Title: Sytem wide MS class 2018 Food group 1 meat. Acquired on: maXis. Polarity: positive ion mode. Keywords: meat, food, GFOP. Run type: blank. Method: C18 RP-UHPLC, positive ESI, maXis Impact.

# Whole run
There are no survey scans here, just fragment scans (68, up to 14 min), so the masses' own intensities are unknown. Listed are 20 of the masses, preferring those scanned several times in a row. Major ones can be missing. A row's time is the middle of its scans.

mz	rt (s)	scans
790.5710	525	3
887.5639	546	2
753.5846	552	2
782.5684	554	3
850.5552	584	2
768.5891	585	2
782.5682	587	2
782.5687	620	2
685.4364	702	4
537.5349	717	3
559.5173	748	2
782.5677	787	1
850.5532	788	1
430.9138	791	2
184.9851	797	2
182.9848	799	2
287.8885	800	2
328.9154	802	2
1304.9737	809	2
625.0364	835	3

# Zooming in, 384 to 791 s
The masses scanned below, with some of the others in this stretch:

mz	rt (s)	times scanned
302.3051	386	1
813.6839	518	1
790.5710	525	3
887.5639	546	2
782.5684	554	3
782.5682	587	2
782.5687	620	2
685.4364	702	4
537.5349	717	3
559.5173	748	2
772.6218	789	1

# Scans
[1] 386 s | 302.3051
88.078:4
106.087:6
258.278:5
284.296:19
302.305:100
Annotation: Ion C18H40NO2+, likely [M+H]+ of C18H39NO2; structure open.
Annotated peaks: 106.087: C4H12NO2+; 258.278: C16H36NO+ (loss of C2H4O); 284.296: C18H38NO+ (loss of H2O); 302.305: precursor
Structure candidates for C18H39NO2 [M+H]+, most likely first: 35% 2,2'-(Tetradecylimino)diethanol, CCCCCCCCCCCCCCN(CCO)CCO; 65% other

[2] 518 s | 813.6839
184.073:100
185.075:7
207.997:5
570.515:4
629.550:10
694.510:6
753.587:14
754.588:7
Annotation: Lipid: SM 42:2;O2 (C47H93N2O6P, [M+H]+). Sum composition; the individual chains are not resolved.
Annotated peaks: 184.073: C5H15NO4P+

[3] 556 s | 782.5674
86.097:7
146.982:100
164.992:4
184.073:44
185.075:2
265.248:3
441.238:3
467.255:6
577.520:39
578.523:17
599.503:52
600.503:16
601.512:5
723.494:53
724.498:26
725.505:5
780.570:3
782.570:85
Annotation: Lipid PC 34:1 (C42H82NO8P, [M+Na]+); chains and positions are not fixed.
Annotated peaks: 86.097: C5H12N+; 146.982: C2H5NaO4P+; 164.992: C2H7NaO5P+; 467.255: C23H41NaO6P+; 723.494: C39H73NaO8P+ (loss of C3H9N); 725.505: C39H75NaO8P+ (loss of C3H7N); 782.570: precursor

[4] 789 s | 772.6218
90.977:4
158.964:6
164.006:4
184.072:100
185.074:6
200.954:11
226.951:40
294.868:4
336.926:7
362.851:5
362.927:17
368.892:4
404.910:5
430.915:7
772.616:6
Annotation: [M+H]+ of PC O-36:2, C44H86NO7P (rule-based lipid annotation).
Annotated peaks: 184.072: C5H15NO4P+; 772.616: precursor

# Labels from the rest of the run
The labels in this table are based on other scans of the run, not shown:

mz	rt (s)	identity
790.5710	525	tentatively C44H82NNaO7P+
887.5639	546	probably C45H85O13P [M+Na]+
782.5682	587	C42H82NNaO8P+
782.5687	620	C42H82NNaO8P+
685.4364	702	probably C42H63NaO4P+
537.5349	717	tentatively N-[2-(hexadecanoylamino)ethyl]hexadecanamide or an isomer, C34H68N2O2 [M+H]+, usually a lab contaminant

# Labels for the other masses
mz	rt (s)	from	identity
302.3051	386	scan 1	probably C18H39NO2 [M+H]+
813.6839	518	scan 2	SM 42:2;O2, C47H93N2O6P [M+H]+
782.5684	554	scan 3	PC 34:1, C42H82NO8P [M+Na]+
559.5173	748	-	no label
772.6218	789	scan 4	PC O-36:2, C44H86NO7P [M+H]+